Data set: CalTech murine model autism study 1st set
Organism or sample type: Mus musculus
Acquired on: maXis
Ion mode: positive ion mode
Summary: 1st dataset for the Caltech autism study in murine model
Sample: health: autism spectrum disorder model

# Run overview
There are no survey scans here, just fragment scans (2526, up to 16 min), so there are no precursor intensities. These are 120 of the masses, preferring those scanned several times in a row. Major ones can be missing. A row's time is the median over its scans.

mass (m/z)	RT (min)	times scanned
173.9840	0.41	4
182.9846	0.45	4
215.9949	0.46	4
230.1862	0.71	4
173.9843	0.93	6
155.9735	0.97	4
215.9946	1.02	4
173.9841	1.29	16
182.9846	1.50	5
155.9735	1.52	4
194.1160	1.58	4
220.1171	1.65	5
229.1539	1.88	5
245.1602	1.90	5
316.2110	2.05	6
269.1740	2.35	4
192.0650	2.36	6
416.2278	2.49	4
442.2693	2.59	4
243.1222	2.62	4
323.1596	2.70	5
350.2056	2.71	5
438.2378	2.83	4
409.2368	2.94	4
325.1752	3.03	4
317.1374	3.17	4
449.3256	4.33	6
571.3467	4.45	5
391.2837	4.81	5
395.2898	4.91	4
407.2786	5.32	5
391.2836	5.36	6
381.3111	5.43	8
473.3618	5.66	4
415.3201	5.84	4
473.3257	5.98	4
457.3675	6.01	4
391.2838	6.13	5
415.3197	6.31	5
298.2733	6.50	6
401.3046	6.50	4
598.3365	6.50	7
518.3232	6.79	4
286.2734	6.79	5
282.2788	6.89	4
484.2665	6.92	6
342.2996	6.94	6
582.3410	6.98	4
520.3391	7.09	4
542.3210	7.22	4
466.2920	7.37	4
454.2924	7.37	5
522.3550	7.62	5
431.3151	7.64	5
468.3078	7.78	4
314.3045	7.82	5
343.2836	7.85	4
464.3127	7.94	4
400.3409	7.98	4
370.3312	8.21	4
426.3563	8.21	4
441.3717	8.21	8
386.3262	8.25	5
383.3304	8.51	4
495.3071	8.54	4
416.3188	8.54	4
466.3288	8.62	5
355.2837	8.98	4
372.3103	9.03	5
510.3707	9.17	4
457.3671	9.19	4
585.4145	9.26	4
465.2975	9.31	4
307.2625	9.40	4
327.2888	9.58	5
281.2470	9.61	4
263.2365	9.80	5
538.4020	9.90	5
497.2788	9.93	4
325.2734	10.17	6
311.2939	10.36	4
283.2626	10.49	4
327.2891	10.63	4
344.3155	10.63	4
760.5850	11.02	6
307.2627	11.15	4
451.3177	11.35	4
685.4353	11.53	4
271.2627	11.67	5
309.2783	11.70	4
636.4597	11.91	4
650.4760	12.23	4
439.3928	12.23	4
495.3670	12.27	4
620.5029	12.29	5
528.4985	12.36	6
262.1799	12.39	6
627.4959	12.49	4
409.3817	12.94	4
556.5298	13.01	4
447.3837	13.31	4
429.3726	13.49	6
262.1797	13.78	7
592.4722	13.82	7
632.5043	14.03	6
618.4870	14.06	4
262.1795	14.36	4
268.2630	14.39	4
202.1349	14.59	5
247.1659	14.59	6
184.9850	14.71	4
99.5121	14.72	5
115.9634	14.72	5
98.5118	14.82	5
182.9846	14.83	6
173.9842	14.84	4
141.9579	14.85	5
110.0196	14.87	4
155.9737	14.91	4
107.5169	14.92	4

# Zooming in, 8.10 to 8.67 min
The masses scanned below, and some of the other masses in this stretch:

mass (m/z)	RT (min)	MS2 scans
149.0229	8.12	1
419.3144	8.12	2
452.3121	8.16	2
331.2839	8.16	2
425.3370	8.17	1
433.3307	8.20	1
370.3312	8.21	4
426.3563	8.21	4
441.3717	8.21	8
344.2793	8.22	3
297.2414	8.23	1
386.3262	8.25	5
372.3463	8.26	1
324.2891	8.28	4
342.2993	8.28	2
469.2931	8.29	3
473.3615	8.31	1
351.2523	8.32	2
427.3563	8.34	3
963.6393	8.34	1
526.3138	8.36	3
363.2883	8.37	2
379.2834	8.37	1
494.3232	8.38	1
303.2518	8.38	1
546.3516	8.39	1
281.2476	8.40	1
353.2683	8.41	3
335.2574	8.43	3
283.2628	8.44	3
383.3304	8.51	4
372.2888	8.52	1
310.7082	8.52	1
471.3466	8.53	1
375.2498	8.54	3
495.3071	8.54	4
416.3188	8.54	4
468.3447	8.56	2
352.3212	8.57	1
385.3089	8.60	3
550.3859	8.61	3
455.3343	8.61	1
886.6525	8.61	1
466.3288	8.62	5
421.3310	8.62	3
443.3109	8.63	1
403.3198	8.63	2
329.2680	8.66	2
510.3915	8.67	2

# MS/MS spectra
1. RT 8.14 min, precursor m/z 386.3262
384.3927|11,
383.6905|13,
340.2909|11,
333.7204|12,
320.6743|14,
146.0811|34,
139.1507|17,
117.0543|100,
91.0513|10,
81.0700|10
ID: Best ion formula, uncertain: C22H44NO4+.
Annotated peaks:
  81.0700: C6H9+
  117.0543: C5H9O3+
  146.0811: C6H12NO3+

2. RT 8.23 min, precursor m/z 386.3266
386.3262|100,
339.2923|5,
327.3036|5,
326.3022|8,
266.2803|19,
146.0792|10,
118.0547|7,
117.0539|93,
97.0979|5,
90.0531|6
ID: Best ion formula, uncertain: C22H44NO4+.
Annotated peaks:
  117.0539: C5H9O3+
  386.3262: C22H44NO4+ (precursor)

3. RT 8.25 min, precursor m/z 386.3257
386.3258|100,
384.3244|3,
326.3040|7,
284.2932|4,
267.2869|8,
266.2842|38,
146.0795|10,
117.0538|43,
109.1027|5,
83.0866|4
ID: The ion is C22H44NO4+.
Annotated peaks:
  117.0538: C5H9O3+
  266.2842: C18H36N+ loss of C4H8O4
  284.2932: C18H38NO+ loss of C4H6O3
  326.3040: C20H40NO2+ loss of C2H4O2
  386.3258: C22H44NO4+ (precursor)

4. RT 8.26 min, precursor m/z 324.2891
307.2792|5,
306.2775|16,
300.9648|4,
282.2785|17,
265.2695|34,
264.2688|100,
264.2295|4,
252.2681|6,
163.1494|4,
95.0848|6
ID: The ion is C20H38NO2+. A better scan would help confirm this.
Annotated peaks:
  95.0848: C7H11+
  252.2681: C17H34N+ loss of C3H4O2
  264.2688: C18H34N+ loss of C2H4O2
  282.2785: C18H36NO+ loss of C2H2O
  306.2775: C20H36NO+ loss of H2O

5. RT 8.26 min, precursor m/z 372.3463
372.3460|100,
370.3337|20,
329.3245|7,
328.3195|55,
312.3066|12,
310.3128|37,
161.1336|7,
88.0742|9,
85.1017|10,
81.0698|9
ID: The ion is C22H46NO3+.

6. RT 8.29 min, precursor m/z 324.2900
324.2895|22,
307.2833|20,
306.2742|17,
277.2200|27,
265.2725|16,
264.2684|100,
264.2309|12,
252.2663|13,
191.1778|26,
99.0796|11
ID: The ion is C20H38NO2+.
Annotated peaks:
  99.0796: C6H11O+
  264.2309: C17H30NO+ loss of C3H8O
  264.2684: C18H34N+ loss of C2H4O2
  324.2895: C20H38NO2+ (precursor)

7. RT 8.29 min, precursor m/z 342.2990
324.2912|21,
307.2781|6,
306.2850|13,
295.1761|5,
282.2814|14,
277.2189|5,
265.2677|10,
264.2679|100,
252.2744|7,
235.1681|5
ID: Best ion formula, uncertain: C20H40NO3+. This ion alone may not settle the call.
Annotated peaks:
  264.2679: C18H34N+ loss of C2H6O3

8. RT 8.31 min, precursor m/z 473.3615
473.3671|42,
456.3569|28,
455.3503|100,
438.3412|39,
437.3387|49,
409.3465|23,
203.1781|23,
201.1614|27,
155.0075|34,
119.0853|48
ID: The ion is C30H49O4+.
Annotated peaks:
  119.0853: C9H11+
  203.1781: C15H23+
  409.3465: C29H45O+ loss of CH2O2 + H2O
  437.3387: C30H45O2+ loss of 2 H2O
  455.3503: C30H47O3+ loss of H2O
  456.3569: C30H48O3+•
  473.3671: C30H49O4+ (precursor)
Structure candidates for C30H48O4 [M+H]+, most likely first:
  Echinocystic acid, CC1(C)CCC2(C(=O)O)C(O)CC3(C)C(=CCC4C5(C)CCC(O)C(C)(C)C5CCC43C)C2C1 26%
  oleanderolide, CC1(C)CCC23CCC4(C)C5(C)CCC6C(C)(C)C(O)CCC6(C)C5CC(O)C4(OC2=O)C3C1 5%
  something else 69%

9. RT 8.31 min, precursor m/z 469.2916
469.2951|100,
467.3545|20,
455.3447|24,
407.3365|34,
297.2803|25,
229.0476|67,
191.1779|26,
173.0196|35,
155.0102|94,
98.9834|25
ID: Ranked ion formulas (unconfirmed): C22H46O8P+, score 0.34. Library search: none.

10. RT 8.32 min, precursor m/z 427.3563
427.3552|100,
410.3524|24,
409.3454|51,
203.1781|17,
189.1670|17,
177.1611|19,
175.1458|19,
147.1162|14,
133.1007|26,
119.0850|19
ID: The ion is C29H47O2+.
Annotated peaks:
  119.0850: C9H11+
  133.1007: C10H13+
  147.1162: C11H15+
  203.1781: C15H23+
  409.3454: C29H45O+ loss of H2O
  410.3524: C29H46O+•
  427.3552: C29H47O2+ (precursor)

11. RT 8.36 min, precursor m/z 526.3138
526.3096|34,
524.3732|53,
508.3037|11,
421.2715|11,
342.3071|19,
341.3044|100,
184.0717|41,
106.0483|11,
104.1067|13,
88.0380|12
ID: Lipid LPS 18:0 (C24H48NO9P, [M+H]+); chains and positions are not fixed.
Annotated peaks:
  104.1067: C5H14NO+
  341.3044: C21H41O3+ loss of C3H8NO6P
  421.2715: C21H42O6P+ loss of C3H7NO3
  508.3037: C24H47NO8P+ loss of H2O
  526.3096: C24H49NO9P+ (precursor)

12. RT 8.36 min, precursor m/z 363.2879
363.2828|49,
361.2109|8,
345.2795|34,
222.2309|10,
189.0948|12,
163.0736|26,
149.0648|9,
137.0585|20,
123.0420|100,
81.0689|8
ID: Best ion formula, uncertain: C23H39O3+.

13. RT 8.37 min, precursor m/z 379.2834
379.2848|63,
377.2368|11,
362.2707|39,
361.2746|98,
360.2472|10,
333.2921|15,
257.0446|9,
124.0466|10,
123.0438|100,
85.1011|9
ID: Likely formula C23H38O4 ([M+H]+, ion C23H39O4+).
Annotated peaks:
  85.1011: C6H13+
  123.0438: C7H7O2+
  361.2746: C23H37O3+ loss of H2O
  379.2848: C23H39O4+ (precursor)

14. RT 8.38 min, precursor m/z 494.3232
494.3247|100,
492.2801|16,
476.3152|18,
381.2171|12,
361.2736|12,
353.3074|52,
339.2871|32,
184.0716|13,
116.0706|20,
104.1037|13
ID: Best ion formula, uncertain: C24H49NO7P+.

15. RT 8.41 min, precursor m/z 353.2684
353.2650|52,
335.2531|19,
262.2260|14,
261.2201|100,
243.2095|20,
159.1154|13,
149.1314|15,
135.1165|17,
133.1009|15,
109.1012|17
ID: [M+H]+ of C21H36O4. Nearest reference: MG 18:3; the fit is partial.
Annotated peaks:
  109.1012: C8H13+
  133.1009: C10H13+
  135.1165: C10H15+
  149.1314: C11H17+
  243.2095: C18H27+
  261.2201: C18H29O+ loss of C3H8O3
  353.2650: C21H37O4+ (precursor)

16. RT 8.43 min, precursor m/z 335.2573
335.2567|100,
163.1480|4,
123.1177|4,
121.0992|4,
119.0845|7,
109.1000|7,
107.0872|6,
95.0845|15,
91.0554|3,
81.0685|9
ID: Elutes with scan 15, and together they fit one molecule, C21H36O4, as [M+H]+ there and [M+H-H2O]+ here. The ion is then C21H35O3+.

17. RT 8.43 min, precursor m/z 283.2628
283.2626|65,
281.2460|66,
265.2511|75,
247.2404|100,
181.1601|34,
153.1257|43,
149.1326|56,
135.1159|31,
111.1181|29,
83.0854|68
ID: The ion is C18H35O2+.
Annotated peaks:
  83.0854: C6H11+
  135.1159: C10H15+
  149.1326: C11H17+
  247.2404: C18H31+ loss of 2 H2O
  265.2511: C18H33O+ loss of H2O
  283.2626: C18H35O2+ (precursor)

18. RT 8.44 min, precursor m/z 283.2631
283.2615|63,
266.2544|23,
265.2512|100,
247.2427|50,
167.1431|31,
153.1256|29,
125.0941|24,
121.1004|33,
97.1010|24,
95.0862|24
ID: The ion is C18H35O2+.
Annotated peaks:
  95.0862: C7H11+ loss of C11H24O2
  97.1010: C7H13+ loss of C11H22O2
  121.1004: C9H13+
  167.1431: C11H19O+ loss of C7H16O
  247.2427: C18H31+ loss of 2 H2O
  265.2512: C18H33O+ loss of H2O
  283.2615: C18H35O2+ (precursor)

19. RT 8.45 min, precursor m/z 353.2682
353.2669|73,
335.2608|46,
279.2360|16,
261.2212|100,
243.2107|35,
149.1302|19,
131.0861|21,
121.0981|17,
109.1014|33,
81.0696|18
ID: A weak lead: MG 18:3, C21H36O4, [M+H]+.
Annotated peaks:
  81.0696: C6H9+
  109.1014: C8H13+
  131.0861: C10H11+
  243.2107: C18H27+
  261.2212: C18H29O+ loss of C3H8O3
  353.2669: C21H37O4+ (precursor)

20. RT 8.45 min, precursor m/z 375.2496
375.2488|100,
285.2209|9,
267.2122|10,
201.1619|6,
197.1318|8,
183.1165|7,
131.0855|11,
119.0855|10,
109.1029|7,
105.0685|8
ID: Best ion formula, uncertain: C21H36NaO4+.

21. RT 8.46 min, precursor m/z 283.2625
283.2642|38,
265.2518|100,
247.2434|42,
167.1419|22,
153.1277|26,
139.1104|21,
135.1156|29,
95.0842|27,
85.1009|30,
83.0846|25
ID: The ion is C18H35O2+.
Annotated peaks:
  83.0846: C6H11+
  85.1009: C6H13+ loss of C12H22O2
  135.1156: C10H15+
  153.1277: C10H17O+ loss of C8H18O
  167.1419: C11H19O+ loss of C7H16O
  265.2518: C18H33O+ loss of H2O
  283.2642: C18H35O2+ (precursor)

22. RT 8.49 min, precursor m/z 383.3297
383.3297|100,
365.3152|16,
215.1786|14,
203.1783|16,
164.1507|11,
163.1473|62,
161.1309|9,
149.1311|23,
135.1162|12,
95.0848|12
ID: The ion is C27H43O+. A better scan would help confirm this.
Annotated peaks:
  95.0848: C7H11+
  135.1162: C10H15+
  149.1311: C11H17+
  163.1473: C12H19+
  203.1783: C15H23+ loss of C12H20O
  215.1786: C16H23+ loss of C11H20O
  383.3297: C27H43O+ (precursor)
Structure candidates, most likely first:
  alfacalcidol, C=C1C(=CC=C2CCCC3(C)C2CCC3C(C)CCCC(C)C)CC(O)CC1O as [M+H-H2O]+ 20%
  C=C(C=O)C=CCC(C)C1CCC2C3CCC4CCCCC4(C)C3CCC12C as [M+H]+ 3%
  Calcidiol, C=C1CCC(O)CC1=CC=C1CCCC2(C)C1CCC2C(C)CCCC(C)(C)O as [M+H-H2O]+ 3%
  C=C1CCCCC1=CC=C1CCCC2(C)C1CCC2C(C)CCC(=O)C(C)C as [M+H]+ 3%
  something else 71%

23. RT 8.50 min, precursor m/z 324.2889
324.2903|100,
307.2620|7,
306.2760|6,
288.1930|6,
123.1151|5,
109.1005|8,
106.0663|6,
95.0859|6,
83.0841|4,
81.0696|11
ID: The ion is C20H38NO2+.

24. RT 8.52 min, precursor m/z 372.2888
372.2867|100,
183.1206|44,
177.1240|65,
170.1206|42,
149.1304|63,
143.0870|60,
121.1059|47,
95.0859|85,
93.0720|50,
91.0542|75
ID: The ion is C24H38NO2+. Some main peaks are unassigned, so the spectrum may be mixed.

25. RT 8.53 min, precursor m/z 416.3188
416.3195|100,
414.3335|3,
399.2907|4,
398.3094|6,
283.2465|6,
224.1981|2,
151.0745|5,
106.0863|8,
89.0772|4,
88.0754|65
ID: Best ion formula, uncertain: C23H46NO3S+.
Annotated peaks:
  88.0754: C4H10NO+
  106.0863: C4H12NO2+
  151.0745: C9H11O2+
  398.3094: C23H44NO2S+ loss of H2O
  399.2907: C23H43O3S+ loss of NH3
  416.3195: C23H46NO3S+ (precursor)

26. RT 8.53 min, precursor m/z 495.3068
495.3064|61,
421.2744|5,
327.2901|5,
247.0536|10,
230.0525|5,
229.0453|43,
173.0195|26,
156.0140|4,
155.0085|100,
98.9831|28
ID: The ion is C24H48O8P+. A better scan would help confirm this.

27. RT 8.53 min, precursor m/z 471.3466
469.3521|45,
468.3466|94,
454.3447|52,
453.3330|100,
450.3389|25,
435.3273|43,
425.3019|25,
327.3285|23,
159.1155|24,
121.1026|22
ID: The ion is C30H47O4+.

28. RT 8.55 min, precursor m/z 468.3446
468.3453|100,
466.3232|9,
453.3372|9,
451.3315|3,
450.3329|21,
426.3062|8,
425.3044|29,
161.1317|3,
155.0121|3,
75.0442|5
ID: The ion is C23H51NO6P+. A better scan would help confirm this.

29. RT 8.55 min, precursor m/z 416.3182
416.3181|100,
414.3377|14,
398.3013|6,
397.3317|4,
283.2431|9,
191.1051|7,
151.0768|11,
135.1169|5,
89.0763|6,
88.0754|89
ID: Best ion formula, uncertain: C23H46NO3S+. A better scan would help confirm this.
Annotated peaks:
  88.0754: C4H10NO+
  135.1169: C10H15+
  283.2431: C18H35S+ loss of C5H11NO3
  416.3181: C23H46NO3S+ (precursor)

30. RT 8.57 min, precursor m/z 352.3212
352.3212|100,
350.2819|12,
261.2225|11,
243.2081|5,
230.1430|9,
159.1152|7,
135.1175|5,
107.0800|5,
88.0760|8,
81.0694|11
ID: Small ions: 88.0760 C4H10NO+, 81.0694 C6H9+. Formula: undetermined. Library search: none.

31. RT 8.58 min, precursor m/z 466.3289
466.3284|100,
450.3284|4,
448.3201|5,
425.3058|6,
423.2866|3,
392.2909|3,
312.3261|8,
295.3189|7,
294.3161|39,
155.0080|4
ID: The ion is C23H49NO6P+. Class: Glycerophospholipids.
Annotated peaks:
  294.3161: C20H40N+ loss of C3H9O6P
  312.3261: C20H42NO+ loss of C3H7O5P
  392.2909: C20H43NO4P+ loss of C3H6O2
  423.2866: C21H44O6P+ loss of C2H5N
  448.3201: C23H47NO5P+ loss of H2O
  466.3284: C23H49NO6P+ (precursor)

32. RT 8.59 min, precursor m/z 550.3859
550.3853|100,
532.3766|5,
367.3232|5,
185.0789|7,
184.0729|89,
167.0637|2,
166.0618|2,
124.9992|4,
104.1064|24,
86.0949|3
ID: Level 3: LPC 20:1 | C28H56NO7P | [M+H]+.
Annotated peaks:
  104.1064: C5H14NO+
  124.9992: C2H6O4P+
  184.0729: C5H15NO4P+
  532.3766: C28H55NO6P+ loss of H2O
  550.3853: C28H57NO7P+ (precursor)

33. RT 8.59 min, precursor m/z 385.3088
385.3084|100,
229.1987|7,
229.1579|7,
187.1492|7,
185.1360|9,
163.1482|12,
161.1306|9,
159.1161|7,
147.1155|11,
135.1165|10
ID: The ion is C26H41O2+.

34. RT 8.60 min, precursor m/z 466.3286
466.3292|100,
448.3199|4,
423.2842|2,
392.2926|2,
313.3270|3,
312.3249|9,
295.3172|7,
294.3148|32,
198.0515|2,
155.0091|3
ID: The ion is C23H49NO6P+.
Annotated peaks:
  155.0091: C3H8O5P+
  198.0515: C5H13NO5P+
  294.3148: C20H40N+ loss of C3H9O6P
  312.3249: C20H42NO+ loss of C3H7O5P
  392.2926: C20H43NO4P+ loss of C3H6O2
  423.2842: C21H44O6P+ loss of C2H5N
  448.3199: C23H47NO5P+ loss of H2O
  466.3292: C23H49NO6P+ (precursor)

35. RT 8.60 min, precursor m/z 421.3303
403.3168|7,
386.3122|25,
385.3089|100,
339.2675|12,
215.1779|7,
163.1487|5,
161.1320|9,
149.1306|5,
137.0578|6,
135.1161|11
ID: Tentatively CCOC(=O)CCC(C)C1CCC2C3CCC4CC(O)CCC4(C)C3CC(O)C12C or a related isomer (C26H44O4, [M+H]+).
Annotated peaks:
  135.1161: C10H15+
  161.1320: C12H17+
  163.1487: C12H19+
  215.1779: C16H23+
  339.2675: C24H35O+
  385.3089: C26H41O2+ loss of 2 H2O
Structure candidates for C26H44O4 [M+H]+, most likely first:
  CCOC(=O)CCC(C)C1CCC2C3CCC4CC(O)CCC4(C)C3CC(O)C12C 19%
  CCOC(=O)CCC(C)C1CCC2C3CC(O)C4CC(O)CCC4(C)C3CCC12C 6%
  CCOC(=O)CCC(C)C1CCC2C3C(O)CC4CC(O)CCC4(C)C3CCC12C 5%
  something else 70%

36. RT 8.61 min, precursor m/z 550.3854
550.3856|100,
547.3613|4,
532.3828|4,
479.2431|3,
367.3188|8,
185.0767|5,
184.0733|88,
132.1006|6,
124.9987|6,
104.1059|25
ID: [M+H]+ of LPC 20:1, C28H56NO7P (rule-based lipid annotation).
Annotated peaks:
  104.1059: C5H14NO+
  124.9987: C2H6O4P+
  184.0733: C5H15NO4P+
  367.3188: C23H43O3+ loss of C5H14NO4P
  550.3856: C28H57NO7P+ (precursor)

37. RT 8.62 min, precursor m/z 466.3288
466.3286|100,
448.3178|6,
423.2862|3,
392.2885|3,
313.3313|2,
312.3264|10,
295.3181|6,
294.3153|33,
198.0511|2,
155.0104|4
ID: The ion is C23H49NO6P+.
Annotated peaks:
  155.0104: C3H8O5P+
  198.0511: C5H13NO5P+
  294.3153: C20H40N+ loss of C3H9O6P
  312.3264: C20H42NO+ loss of C3H7O5P
  423.2862: C21H44O6P+ loss of C2H5N
  448.3178: C23H47NO5P+ loss of H2O
  466.3286: C23H49NO6P+ (precursor)

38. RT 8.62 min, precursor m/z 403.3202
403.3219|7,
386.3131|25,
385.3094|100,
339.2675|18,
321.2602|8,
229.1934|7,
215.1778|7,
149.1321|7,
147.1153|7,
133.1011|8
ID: Appears at about the same time as scan 35, and the two masses fit one molecule, C26H44O4, as [M+H]+ there and [M+H-H2O]+ here. The ion is then C26H43O3+.
Annotated peaks:
  133.1011: C10H13+
  149.1321: C11H17+
  215.1778: C16H23+ loss of C10H20O3
  229.1934: C17H25+ loss of C9H18O3
  339.2675: C24H35O+
  385.3094: C26H41O2+ loss of H2O
  403.3219: C26H43O3+ (precursor)

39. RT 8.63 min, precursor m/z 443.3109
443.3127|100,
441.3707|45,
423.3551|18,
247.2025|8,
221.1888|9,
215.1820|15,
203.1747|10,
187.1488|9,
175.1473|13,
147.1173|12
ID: The ion is C26H44NaO4+. This ion alone may not settle the call.

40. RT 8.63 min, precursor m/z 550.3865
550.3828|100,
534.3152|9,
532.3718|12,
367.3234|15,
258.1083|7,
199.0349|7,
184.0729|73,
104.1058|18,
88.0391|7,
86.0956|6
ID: LPC 20:1, C28H56NO7P, [M+H]+; lysophosphatidylcholine by its class-specific fragments.
Annotated peaks:
  86.0956: C5H12N+
  88.0391: C3H6NO2+
  104.1058: C5H14NO+
  184.0729: C5H15NO4P+
  258.1083: C8H21NO6P+
  367.3234: C26H41N+•
  550.3828: C28H57NO7P+ (precursor)

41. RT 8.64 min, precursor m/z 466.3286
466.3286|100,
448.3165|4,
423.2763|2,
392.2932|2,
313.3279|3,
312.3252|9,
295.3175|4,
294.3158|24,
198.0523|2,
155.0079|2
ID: Likely formula C23H48NO6P ([M+H]+, ion C23H49NO6P+). Class: Glycerophospholipids.
Annotated peaks:
  198.0523: C5H13NO5P+
  294.3158: C20H40N+ loss of C3H9O6P
  312.3252: C20H42NO+ loss of C3H7O5P
  392.2932: C20H43NO4P+ loss of C3H6O2
  448.3165: C23H47NO5P+ loss of H2O
  466.3286: C23H49NO6P+ (precursor)
Structure candidates for C23H48NO6P [M+H]+, most likely first:
  CCCCCCCCC=CCCCCCCCCNCCOP(=O)(O)OCC(O)CO (in silico) 9%
  something else 91%

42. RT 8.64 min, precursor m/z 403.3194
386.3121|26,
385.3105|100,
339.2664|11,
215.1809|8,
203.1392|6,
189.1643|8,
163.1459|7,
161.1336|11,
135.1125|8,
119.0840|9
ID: Appears at about the same time as scan 35, and the two masses fit one molecule, C26H44O4, as [M+H]+ there and [M+H-H2O]+ here. The ion is then C26H43O3+.
Annotated peaks:
  189.1643: C14H21+
  339.2664: C24H35O+
  385.3105: C26H41O2+ loss of H2O

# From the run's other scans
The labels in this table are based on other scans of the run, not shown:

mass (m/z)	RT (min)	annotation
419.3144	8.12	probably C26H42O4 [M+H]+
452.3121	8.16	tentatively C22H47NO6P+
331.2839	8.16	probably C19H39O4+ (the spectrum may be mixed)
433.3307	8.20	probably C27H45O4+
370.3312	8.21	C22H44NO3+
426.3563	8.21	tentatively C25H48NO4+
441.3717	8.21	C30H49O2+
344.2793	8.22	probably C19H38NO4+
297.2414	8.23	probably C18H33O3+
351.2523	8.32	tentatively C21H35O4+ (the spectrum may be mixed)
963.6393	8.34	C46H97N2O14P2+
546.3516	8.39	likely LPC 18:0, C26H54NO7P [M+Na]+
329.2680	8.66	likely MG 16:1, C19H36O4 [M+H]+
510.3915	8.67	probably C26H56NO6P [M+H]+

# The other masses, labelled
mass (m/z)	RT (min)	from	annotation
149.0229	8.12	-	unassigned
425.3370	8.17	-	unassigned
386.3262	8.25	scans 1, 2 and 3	tentatively C22H44NO4+
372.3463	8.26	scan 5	probably C22H46NO3+
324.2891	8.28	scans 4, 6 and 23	probably C20H38NO2+
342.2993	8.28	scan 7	tentatively C20H40NO3+
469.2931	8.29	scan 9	unassigned
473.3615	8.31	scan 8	C30H49O4+
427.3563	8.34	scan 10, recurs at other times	C29H47O2+ (perhaps background, or a peak's tail)
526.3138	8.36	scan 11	LPS 18:0, C24H48NO9P [M+H]+
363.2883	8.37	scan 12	tentatively C23H39O3+
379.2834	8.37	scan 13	probably C23H38O4 [M+H]+
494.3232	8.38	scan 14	tentatively C24H49NO7P+
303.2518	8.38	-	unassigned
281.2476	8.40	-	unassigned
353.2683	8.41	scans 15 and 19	tentatively MG 18:3 or an isomer, C21H36O4 [M+H]+
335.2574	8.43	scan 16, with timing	probably [M+H-H2O]+ of the molecule that gives 353.2683 (tentatively MG 18:3 or an isomer)
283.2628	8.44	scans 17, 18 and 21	C18H35O2+
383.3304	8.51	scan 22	probably C27H43O+
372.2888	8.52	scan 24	probably C24H38NO2+ (the spectrum may be mixed)
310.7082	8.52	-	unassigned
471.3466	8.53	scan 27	probably C30H47O4+
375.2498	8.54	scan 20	tentatively C21H36NaO4+
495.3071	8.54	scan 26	probably C24H48O8P+
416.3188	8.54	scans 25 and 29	tentatively C23H46NO3S+
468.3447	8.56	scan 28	probably C23H51NO6P+
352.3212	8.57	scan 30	unassigned
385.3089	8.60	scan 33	probably C26H41O2+
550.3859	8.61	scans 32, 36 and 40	LPC 20:1, C28H56NO7P [M+H]+
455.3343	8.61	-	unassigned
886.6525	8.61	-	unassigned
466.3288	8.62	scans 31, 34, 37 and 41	probably C23H48NO6P [M+H]+
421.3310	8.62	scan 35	tentatively CCOC(=O)CCC(C)C1CCC2C3CCC4CC(O)CCC4(C)C3CC(O)C12C or an isomer, C26H44O4 [M+H]+
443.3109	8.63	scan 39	probably C26H44NaO4+
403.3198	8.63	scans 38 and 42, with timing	probably [M+H-H2O]+ of the molecule that gives 421.3310 (C26H44O4)

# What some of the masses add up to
- At 8.41 min, 2 masses probably come from one molecule, tentatively MG 18:3 or an isomer (C21H36O4): 353.2683 [M+H]+ and 335.2574 [M+H-H2O]+.
- At 8.62 min, 2 masses probably come from one molecule, tentatively CCOC(=O)CCC(C)C1CCC2C3CCC4CC(O)CCC4(C)C3CC(O)C12C or an isomer (C26H44O4): 421.3310 [M+H]+ and 403.3198 [M+H-H2O]+.